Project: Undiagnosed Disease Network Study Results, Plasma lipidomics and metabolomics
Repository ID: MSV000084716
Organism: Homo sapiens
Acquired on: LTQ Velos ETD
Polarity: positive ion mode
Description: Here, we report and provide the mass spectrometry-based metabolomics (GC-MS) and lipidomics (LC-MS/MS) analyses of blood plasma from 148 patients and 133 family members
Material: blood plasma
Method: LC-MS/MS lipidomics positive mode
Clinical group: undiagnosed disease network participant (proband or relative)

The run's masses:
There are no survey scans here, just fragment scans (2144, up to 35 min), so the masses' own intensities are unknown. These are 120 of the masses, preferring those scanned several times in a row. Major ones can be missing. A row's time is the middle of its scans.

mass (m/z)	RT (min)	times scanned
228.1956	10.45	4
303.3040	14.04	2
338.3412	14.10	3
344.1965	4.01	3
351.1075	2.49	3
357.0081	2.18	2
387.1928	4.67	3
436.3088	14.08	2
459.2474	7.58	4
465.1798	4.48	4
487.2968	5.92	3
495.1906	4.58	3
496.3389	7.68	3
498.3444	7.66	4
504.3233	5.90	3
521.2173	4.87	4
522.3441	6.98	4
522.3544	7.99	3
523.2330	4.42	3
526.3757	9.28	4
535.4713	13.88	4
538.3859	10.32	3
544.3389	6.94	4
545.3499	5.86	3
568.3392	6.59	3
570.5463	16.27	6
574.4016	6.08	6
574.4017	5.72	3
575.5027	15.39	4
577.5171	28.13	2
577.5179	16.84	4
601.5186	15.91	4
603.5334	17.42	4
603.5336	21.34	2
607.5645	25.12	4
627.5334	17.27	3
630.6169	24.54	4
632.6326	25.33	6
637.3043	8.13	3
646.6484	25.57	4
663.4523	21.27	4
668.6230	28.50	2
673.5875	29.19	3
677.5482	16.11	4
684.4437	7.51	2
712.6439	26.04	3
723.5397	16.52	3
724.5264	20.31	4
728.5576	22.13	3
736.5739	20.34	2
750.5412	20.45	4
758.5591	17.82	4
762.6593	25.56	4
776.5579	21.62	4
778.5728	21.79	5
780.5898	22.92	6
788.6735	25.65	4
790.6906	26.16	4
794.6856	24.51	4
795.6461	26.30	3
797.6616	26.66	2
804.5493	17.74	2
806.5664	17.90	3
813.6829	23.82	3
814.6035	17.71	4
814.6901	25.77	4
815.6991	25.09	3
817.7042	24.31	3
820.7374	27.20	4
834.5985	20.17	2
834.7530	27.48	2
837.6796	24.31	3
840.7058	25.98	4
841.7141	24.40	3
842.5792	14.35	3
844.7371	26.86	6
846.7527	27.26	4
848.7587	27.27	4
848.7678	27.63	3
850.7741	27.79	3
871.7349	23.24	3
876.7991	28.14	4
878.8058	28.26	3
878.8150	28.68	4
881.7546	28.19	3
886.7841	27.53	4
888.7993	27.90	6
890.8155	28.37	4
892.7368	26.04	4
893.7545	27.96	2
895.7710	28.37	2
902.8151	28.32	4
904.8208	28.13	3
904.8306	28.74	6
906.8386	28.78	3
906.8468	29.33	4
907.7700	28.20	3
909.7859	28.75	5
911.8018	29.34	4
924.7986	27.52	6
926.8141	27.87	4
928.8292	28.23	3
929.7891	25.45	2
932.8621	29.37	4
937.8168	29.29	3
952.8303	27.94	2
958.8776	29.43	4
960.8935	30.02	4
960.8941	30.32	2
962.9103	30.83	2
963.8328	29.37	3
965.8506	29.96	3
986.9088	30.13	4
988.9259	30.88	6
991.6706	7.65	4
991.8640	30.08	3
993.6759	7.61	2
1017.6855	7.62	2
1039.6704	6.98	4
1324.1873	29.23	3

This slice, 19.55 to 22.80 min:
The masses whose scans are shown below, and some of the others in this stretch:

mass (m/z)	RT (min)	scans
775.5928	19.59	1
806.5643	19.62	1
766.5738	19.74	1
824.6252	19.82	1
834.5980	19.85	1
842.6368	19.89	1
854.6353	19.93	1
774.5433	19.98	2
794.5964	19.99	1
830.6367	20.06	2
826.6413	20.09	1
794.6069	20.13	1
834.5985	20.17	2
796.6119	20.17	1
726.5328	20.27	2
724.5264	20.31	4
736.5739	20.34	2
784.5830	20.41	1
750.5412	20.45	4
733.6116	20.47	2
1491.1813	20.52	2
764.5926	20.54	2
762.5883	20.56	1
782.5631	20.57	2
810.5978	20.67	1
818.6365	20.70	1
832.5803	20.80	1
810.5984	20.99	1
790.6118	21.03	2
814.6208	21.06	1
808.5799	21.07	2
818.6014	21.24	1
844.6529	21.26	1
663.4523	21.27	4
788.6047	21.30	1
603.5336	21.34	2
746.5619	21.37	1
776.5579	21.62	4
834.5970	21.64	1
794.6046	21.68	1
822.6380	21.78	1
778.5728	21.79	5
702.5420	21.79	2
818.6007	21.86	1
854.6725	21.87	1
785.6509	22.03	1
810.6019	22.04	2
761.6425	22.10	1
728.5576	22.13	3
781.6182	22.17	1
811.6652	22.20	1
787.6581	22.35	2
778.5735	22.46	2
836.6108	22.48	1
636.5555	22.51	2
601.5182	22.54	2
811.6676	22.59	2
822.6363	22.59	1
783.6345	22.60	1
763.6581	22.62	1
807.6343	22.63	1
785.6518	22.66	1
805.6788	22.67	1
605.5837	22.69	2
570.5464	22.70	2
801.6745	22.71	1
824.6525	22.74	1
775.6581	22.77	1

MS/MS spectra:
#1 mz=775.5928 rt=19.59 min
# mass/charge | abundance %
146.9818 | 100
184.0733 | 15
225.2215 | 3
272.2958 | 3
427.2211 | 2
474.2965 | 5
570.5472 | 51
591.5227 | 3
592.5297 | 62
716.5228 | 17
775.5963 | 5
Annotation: Tentative composition C42H84N2O8P+. This scan alone may not settle the call. Estimated probability 0.77.
Fragment ions:
- m/z 184.0733 C5H15NO4P+
- m/z 474.2965 C24H45NO6P+
- m/z 570.5472 C35H72NO4+
- m/z 592.5297 C37H70NO4+ loss of C5H14NO4P
- m/z 716.5228 C39H75NO8P+ loss of C3H9N
- m/z 775.5963 C42H84N2O8P+ precursor

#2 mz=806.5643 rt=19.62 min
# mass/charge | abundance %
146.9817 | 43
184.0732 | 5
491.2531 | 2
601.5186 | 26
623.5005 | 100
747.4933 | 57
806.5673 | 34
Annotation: Probably PC 36:3, C44H82NO8P, as [M+Na]+. Estimated probability 0.84.
Fragment ions:
- m/z 146.9817 C2H5NaO4P+
- m/z 747.4933 C41H73NaO8P+ loss of C3H9N
- m/z 806.5673 C44H82NNaO8P+ precursor

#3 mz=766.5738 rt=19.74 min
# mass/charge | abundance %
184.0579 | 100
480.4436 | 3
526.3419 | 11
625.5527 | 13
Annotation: Tentative composition C44H81NO7P+.

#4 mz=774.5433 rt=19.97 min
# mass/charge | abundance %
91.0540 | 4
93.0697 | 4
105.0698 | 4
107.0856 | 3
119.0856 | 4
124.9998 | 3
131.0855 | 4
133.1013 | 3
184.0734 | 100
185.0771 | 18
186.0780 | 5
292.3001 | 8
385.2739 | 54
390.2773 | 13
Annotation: Composition C45H77NO7P+; not identified further. Estimated probability 0.99. Likely class: Glycerophospholipids.
Fragment ions:
- m/z 91.0540 C7H7+
- m/z 184.0734 C5H15NO4P+
- m/z 292.3001 C20H38N+
- m/z 385.2739 C25H37O3+
- m/z 390.2773 C20H41NO4P+

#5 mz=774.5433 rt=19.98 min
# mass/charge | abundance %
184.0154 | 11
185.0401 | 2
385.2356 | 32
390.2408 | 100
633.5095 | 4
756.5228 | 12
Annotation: Composition C45H77NO7P+; not identified further. Estimated probability 0.97. Likely class: Glycerophospholipids. This scan alone may not settle the call.
Fragment ions:
- m/z 184.0154 C7H7NO3P+
- m/z 390.2408 C19H37NO5P+

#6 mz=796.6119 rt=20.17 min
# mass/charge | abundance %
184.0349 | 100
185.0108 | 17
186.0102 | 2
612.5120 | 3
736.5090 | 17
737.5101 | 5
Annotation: Tentative composition C46H85NO7P+. What was isolated is the M+2 isotope of that ion.

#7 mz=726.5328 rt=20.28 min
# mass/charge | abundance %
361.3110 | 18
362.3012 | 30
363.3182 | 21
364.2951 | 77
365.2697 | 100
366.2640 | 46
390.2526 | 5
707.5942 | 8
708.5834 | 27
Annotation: Tentative composition C41H75NO7P+. What was isolated is the M+2 isotope of that ion. Estimated probability 0.57.

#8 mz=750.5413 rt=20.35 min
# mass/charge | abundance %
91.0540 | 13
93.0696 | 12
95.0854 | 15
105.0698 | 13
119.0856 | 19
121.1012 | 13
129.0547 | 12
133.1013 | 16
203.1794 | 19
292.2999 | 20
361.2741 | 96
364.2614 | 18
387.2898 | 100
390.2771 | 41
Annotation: Composition C43H77NO7P+; not identified further. Estimated probability 1.00.
Fragment ions:
- m/z 91.0540 C7H7+
- m/z 93.0696 C7H9+
- m/z 95.0854 C7H11+
- m/z 105.0698 C8H9+
- m/z 119.0856 C9H11+
- m/z 121.1012 C9H13+
- m/z 129.0547 C6H9O3+
- m/z 133.1013 C10H13+
- m/z 203.1794 C15H23+
- m/z 292.2999 C20H38N+
- m/z 361.2741 C23H37O3+
- m/z 364.2614 C18H39NO4P+
- m/z 387.2898 C25H39O3+
- m/z 390.2771 C20H41NO4P+

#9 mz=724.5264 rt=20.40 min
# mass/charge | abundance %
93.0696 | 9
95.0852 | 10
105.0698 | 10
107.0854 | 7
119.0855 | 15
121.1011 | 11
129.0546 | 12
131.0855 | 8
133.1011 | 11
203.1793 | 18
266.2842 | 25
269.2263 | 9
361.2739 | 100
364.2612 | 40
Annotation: Composition C41H75NO7P+; not identified further. Estimated probability 1.00. Likely class: Glycerophospholipids.
Fragment ions:
- m/z 93.0696 C7H9+
- m/z 95.0852 C7H11+
- m/z 105.0698 C8H9+
- m/z 107.0854 C8H11+
- m/z 119.0855 C9H11+
- m/z 121.1011 C9H13+
- m/z 129.0546 C6H9O3+
- m/z 131.0855 C10H11+
- m/z 133.1011 C10H13+
- m/z 203.1793 C15H23+
- m/z 266.2842 C18H36N+
- m/z 269.2263 C20H29+
- m/z 361.2739 C23H37O3+
- m/z 364.2612 C18H39NO4P+

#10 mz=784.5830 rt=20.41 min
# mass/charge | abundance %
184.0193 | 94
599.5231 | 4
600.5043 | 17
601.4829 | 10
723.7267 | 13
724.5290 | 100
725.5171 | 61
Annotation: Tentatively the lipid PC 36:3 (C44H82NO8P, [M+H]+).

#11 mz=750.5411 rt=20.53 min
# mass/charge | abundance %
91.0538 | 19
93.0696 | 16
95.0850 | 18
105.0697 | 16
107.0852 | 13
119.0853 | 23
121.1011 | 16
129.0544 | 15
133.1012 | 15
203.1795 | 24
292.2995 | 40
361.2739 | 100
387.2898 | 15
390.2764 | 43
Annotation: Composition C43H77NO7P+; not identified further. Estimated probability 1.00. Likely class: Glycerophospholipids.
Fragment ions:
- m/z 91.0538 C7H7+
- m/z 93.0696 C7H9+
- m/z 95.0850 C7H11+
- m/z 105.0697 C8H9+
- m/z 107.0852 C8H11+
- m/z 119.0853 C9H11+
- m/z 121.1011 C9H13+
- m/z 129.0544 C6H9O3+
- m/z 133.1012 C10H13+
- m/z 203.1795 C15H23+
- m/z 292.2995 C20H38N+
- m/z 361.2739 C23H37O3+
- m/z 387.2898 C25H39O3+
- m/z 390.2764 C20H41NO4P+

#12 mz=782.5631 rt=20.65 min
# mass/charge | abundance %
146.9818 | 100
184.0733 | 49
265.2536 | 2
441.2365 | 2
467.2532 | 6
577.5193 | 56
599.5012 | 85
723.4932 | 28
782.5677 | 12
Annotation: Lipid PC 34:1 (C42H82NO8P, [M+Na]+); chains and positions are not fixed. Estimated probability 0.97.
Fragment ions:
- m/z 146.9818 C2H5NaO4P+
- m/z 467.2532 C23H41NaO6P+
- m/z 577.5193 C37H69O4+
- m/z 723.4932 C39H73NaO8P+ loss of C3H9N
- m/z 782.5677 C42H82NNaO8P+ precursor

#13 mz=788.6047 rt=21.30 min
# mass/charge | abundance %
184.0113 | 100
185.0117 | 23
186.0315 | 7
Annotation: Tentative composition C44H85NO8P+. What was isolated is the M+2 isotope of that ion.

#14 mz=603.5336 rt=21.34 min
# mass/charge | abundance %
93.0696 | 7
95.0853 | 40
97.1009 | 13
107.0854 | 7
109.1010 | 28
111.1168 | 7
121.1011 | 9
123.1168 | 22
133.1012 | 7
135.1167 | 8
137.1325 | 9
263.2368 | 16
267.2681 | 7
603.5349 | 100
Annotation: Composition C39H71O4+; not identified further. Estimated probability 1.00. Likely class: Glycerolipids.
Fragment ions:
- m/z 93.0696 C7H9+
- m/z 95.0853 C7H11+
- m/z 97.1009 C7H13+
- m/z 107.0854 C8H11+
- m/z 109.1010 C8H13+
- m/z 111.1168 C8H15+
- m/z 121.1011 C9H13+
- m/z 123.1168 C9H15+
- m/z 133.1012 C10H13+
- m/z 135.1167 C10H15+
- m/z 137.1325 C10H17+
- m/z 263.2368 C18H31O+
- m/z 267.2681 C18H35O+
- m/z 603.5349 C39H71O4+ precursor

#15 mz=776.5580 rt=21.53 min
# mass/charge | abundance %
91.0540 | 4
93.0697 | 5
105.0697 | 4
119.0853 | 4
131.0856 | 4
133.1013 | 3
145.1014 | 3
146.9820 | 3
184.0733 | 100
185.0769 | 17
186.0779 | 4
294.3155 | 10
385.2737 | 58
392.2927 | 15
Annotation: Composition C45H79NO7P+; not identified further. Estimated probability 0.99. Likely class: Glycerophospholipids.
Fragment ions:
- m/z 91.0540 C7H7+
- m/z 93.0697 C7H9+
- m/z 131.0856 C10H11+
- m/z 184.0733 C5H15NO4P+
- m/z 294.3155 C20H40N+
- m/z 385.2737 C25H37O3+
- m/z 392.2927 C20H43NO4P+

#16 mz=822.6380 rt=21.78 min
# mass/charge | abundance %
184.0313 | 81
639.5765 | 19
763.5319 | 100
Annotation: Tentative composition C48H89NO7P+. This scan alone may not settle the call. Some main peaks are unassigned, so the spectrum may be mixed.

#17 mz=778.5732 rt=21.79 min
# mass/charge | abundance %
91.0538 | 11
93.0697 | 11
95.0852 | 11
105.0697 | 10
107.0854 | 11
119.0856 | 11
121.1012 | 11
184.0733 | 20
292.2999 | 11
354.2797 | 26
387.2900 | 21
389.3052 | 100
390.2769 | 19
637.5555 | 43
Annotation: Composition C45H81NO7P+; not identified further. Estimated probability 1.00. Likely class: Glycerophospholipids.
Fragment ions:
- m/z 91.0538 C7H7+
- m/z 93.0697 C7H9+
- m/z 95.0852 C7H11+
- m/z 105.0697 C8H9+
- m/z 107.0854 C8H11+
- m/z 119.0856 C9H11+
- m/z 121.1012 C9H13+
- m/z 184.0733 C5H15NO4P+
- m/z 292.2999 C20H38N+
- m/z 354.2797 C24H36NO+
- m/z 387.2900 C25H39O3+
- m/z 389.3052 C25H41O3+
- m/z 390.2769 C20H41NO4P+
- m/z 637.5555 C43H73O3+ loss of C2H8NO4P

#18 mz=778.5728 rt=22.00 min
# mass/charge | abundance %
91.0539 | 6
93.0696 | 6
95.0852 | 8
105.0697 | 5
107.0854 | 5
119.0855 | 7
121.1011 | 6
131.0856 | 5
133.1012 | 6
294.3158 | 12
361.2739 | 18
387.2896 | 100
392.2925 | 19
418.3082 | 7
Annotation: Composition C45H81NO7P+; not identified further. Estimated probability 1.00. Likely class: Glycerophospholipids.
Fragment ions:
- m/z 91.0539 C7H7+
- m/z 93.0696 C7H9+
- m/z 95.0852 C7H11+
- m/z 105.0697 C8H9+
- m/z 107.0854 C8H11+
- m/z 119.0855 C9H11+
- m/z 121.1011 C9H13+
- m/z 131.0856 C10H11+
- m/z 133.1012 C10H13+
- m/z 294.3158 C20H40N+
- m/z 361.2739 C23H37O3+
- m/z 387.2896 C25H39O3+
- m/z 392.2925 C20H43NO4P+
- m/z 418.3082 C22H45NO4P+

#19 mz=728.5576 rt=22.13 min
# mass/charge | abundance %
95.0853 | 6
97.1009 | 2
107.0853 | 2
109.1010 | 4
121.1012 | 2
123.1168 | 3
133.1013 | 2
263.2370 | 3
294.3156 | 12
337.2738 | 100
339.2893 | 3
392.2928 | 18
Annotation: Composition C41H79NO7P+; not identified further. Estimated probability 1.00. Likely class: Glycerophospholipids.
Fragment ions:
- m/z 95.0853 C7H11+
- m/z 109.1010 C8H13+
- m/z 294.3156 C20H40N+
- m/z 337.2738 C21H37O3+
- m/z 392.2928 C20H43NO4P+

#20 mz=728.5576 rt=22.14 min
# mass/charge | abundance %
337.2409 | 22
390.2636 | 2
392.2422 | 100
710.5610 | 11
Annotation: Tentative composition C41H79NO7P+. This scan alone may not settle the call.

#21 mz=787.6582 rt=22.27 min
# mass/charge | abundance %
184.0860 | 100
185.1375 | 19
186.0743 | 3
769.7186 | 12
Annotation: Tentative composition C45H90N2O6P+. What was isolated is the M+2 isotope of that ion. Estimated probability 0.52.

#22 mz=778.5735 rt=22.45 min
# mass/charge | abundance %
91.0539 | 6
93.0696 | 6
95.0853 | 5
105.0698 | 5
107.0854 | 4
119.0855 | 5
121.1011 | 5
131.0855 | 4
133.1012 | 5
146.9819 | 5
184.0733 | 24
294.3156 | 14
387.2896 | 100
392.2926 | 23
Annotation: Composition C45H81NO7P+; not identified further. Estimated probability 1.00. Likely class: Glycerophospholipids.
Fragment ions:
- m/z 91.0539 C7H7+
- m/z 93.0696 C7H9+
- m/z 95.0853 C7H11+
- m/z 105.0698 C8H9+
- m/z 107.0854 C8H11+
- m/z 119.0855 C9H11+
- m/z 121.1011 C9H13+
- m/z 131.0855 C10H11+
- m/z 133.1012 C10H13+
- m/z 184.0733 C5H15NO4P+
- m/z 294.3156 C20H40N+
- m/z 387.2896 C25H39O3+
- m/z 392.2926 C20H43NO4P+

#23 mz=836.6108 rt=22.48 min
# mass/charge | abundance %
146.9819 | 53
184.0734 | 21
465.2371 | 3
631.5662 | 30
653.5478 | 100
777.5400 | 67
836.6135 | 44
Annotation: Tentatively the lipid PC 38:2 (C46H88NO8P, [M+Na]+). Another ion of the same compound would help confirm this. Estimated probability 0.62.
Fragment ions:
- m/z 146.9819 C2H5NaO4P+
- m/z 777.5400 C43H79NaO8P+ loss of C3H9N
- m/z 836.6135 C46H88NNaO8P+ precursor

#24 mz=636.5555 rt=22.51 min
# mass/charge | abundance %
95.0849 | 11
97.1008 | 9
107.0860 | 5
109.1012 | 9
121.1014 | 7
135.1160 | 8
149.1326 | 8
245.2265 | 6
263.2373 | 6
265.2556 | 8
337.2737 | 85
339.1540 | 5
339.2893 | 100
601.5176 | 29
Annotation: [M+NH4]+ of DG 18:1_18:2, C39H70O5 (rule-based lipid annotation).
Fragment ions:
- m/z 95.0849 C7H11+
- m/z 97.1008 C7H13+
- m/z 107.0860 C8H11+
- m/z 109.1012 C8H13+
- m/z 121.1014 C9H13+
- m/z 135.1160 C10H15+
- m/z 149.1326 C11H17+
- m/z 245.2265 C18H29+
- m/z 263.2373 C18H31O+
- m/z 337.2737 C21H37O3+
- m/z 339.2893 C21H39O3+
- m/z 601.5176 C39H69O4+ loss of H2O + NH3

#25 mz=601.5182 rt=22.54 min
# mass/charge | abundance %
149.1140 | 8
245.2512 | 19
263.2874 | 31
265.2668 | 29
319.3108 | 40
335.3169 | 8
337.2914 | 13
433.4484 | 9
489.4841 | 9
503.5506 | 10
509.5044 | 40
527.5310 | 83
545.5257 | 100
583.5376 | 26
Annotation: Elutes with scan 24, and the two masses fit one molecule, C39H70O5, as [M+NH4]+ there and [M+H-H2O]+ here. That would make the ion C39H69O4+.

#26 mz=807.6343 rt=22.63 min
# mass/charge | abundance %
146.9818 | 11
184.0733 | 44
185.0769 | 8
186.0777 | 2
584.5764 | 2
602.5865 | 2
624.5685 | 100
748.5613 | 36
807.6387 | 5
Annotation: Tentatively the lipid SM 40:2;O2 (C45H89N2O6P, [M+Na]+). Estimated probability 0.50.
Fragment ions:
- m/z 146.9818 C2H5NaO4P+
- m/z 624.5685 C40H75NNaO2+ loss of C5H14NO4P
- m/z 748.5613 C42H80NNaO6P+ loss of C3H9N
- m/z 807.6387 C45H89N2NaO6P+ precursor

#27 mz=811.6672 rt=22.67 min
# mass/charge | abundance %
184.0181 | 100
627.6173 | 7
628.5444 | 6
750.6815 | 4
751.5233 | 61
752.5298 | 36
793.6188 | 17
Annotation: Tentative composition C47H92N2O6P+. This scan alone may not settle the call. Some main peaks are unassigned, so the spectrum may be mixed.

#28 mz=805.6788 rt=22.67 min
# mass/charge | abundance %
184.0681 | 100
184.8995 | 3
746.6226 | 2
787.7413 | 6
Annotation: Tentative composition C45H94N2O7P+.

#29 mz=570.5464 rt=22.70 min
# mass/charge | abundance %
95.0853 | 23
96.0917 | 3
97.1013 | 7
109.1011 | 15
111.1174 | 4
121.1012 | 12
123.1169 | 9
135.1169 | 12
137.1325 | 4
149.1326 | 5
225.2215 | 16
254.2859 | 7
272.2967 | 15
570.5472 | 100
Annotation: Tentative composition C35H72NO4+. This scan alone may not settle the call. Estimated probability 0.76.
Fragment ions:
- m/z 95.0853 C7H11+
- m/z 97.1013 C7H13+
- m/z 109.1011 C8H13+
- m/z 111.1174 C8H15+
- m/z 121.1012 C9H13+
- m/z 123.1169 C9H15+
- m/z 135.1169 C10H15+
- m/z 137.1325 C10H17+
- m/z 149.1326 C11H17+
- m/z 225.2215 C15H29O+
- m/z 570.5472 C35H72NO4+ precursor

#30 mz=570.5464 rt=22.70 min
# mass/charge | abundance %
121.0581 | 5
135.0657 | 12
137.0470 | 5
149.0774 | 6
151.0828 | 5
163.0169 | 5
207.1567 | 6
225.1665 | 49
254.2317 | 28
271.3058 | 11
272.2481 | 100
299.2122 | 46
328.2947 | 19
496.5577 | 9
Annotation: Tentative composition C35H72NO4+. This scan alone may not settle the call.

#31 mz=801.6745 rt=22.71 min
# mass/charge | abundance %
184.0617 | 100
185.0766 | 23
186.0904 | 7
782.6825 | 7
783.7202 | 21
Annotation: Tentative composition C46H92N2O6P+. What was isolated is the M+2 isotope of that ion.

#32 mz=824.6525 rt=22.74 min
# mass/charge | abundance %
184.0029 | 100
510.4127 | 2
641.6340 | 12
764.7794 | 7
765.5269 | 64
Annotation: Ion C48H91NO7P+, likely [M+H]+ of C48H90NO7P; structure open. This scan alone may not settle the call. Estimated probability 0.70.

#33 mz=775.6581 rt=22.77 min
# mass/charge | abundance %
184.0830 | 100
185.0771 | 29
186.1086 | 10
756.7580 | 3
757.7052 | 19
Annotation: Tentative composition C44H90N2O6P+. What was isolated is the M+2 isotope of that ion.

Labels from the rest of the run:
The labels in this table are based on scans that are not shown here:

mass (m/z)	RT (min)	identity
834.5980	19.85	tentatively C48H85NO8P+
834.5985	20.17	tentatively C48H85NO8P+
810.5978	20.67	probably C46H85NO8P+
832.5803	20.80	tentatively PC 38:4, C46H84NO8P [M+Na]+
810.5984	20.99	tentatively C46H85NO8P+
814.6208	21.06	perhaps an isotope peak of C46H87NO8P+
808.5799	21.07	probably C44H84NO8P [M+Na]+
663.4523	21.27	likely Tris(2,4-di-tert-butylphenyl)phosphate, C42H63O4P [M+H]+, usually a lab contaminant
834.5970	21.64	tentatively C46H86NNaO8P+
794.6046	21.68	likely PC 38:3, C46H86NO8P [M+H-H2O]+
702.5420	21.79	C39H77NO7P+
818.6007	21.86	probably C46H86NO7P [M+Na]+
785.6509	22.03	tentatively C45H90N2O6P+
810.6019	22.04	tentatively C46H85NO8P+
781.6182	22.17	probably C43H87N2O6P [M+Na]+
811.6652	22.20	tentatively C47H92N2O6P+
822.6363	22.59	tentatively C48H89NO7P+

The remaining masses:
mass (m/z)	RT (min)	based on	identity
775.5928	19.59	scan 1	tentatively C42H84N2O8P+
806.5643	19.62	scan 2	likely PC 36:3, C44H82NO8P [M+Na]+
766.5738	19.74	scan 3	tentatively C44H81NO7P+
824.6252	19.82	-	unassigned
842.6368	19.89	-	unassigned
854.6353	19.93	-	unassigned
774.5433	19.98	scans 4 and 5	C45H77NO7P+
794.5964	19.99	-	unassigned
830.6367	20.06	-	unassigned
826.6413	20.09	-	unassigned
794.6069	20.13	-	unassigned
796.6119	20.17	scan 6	perhaps an isotope peak of C46H85NO7P+
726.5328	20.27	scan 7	perhaps an isotope peak of C41H75NO7P+
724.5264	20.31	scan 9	C41H75NO7P+
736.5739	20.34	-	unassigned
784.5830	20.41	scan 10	tentatively PC 36:3, C44H82NO8P [M+H]+
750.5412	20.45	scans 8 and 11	C43H77NO7P+
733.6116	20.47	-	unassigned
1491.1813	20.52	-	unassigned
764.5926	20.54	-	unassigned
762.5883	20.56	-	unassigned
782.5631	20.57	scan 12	PC 34:1, C42H82NO8P [M+Na]+
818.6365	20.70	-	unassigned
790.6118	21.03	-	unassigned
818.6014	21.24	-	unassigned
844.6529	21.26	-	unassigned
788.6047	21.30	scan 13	perhaps an isotope peak of C44H85NO8P+
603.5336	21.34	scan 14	C39H71O4+
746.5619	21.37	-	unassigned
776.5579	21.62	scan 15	C45H79NO7P+
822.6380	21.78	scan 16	tentatively C48H89NO7P+ (the spectrum may be mixed)
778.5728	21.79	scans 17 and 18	C45H81NO7P+
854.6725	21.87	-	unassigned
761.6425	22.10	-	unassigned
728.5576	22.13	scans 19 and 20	C41H79NO7P+
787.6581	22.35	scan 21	perhaps an isotope peak of C45H90N2O6P+
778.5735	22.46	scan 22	C45H81NO7P+
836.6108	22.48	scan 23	tentatively PC 38:2, C46H88NO8P [M+Na]+
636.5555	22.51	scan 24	DG 18:1_18:2, C39H70O5 [M+NH4]+
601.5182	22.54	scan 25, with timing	probably [M+H-H2O]+ of the molecule that gives 636.5555 (DG 18:1_18:2)
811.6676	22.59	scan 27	tentatively C47H92N2O6P+ (the spectrum may be mixed)
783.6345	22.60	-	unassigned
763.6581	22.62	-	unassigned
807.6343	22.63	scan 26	tentatively SM 40:2;O2, C45H89N2O6P [M+Na]+
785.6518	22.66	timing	probably [M+H]+ of the molecule that gives 807.6343 (tentatively SM 40:2;O2)
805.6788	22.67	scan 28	tentatively C45H94N2O7P+
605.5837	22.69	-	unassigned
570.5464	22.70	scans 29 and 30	tentatively C35H72NO4+
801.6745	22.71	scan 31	perhaps an isotope peak of C46H92N2O6P+
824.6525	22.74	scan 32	probably C48H90NO7P [M+H]+
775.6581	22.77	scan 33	perhaps an isotope peak of C44H90N2O6P+

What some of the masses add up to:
- At 22.51 min, 2 masses probably come from one molecule, DG 18:1_18:2 (C39H70O5): 636.5555 [M+NH4]+ and 601.5182 [M+H-H2O]+.
- At 22.63 min, 2 masses probably come from one molecule, tentatively SM 40:2;O2 (C45H89N2O6P): 807.6343 [M+Na]+ and 785.6518 [M+H]+.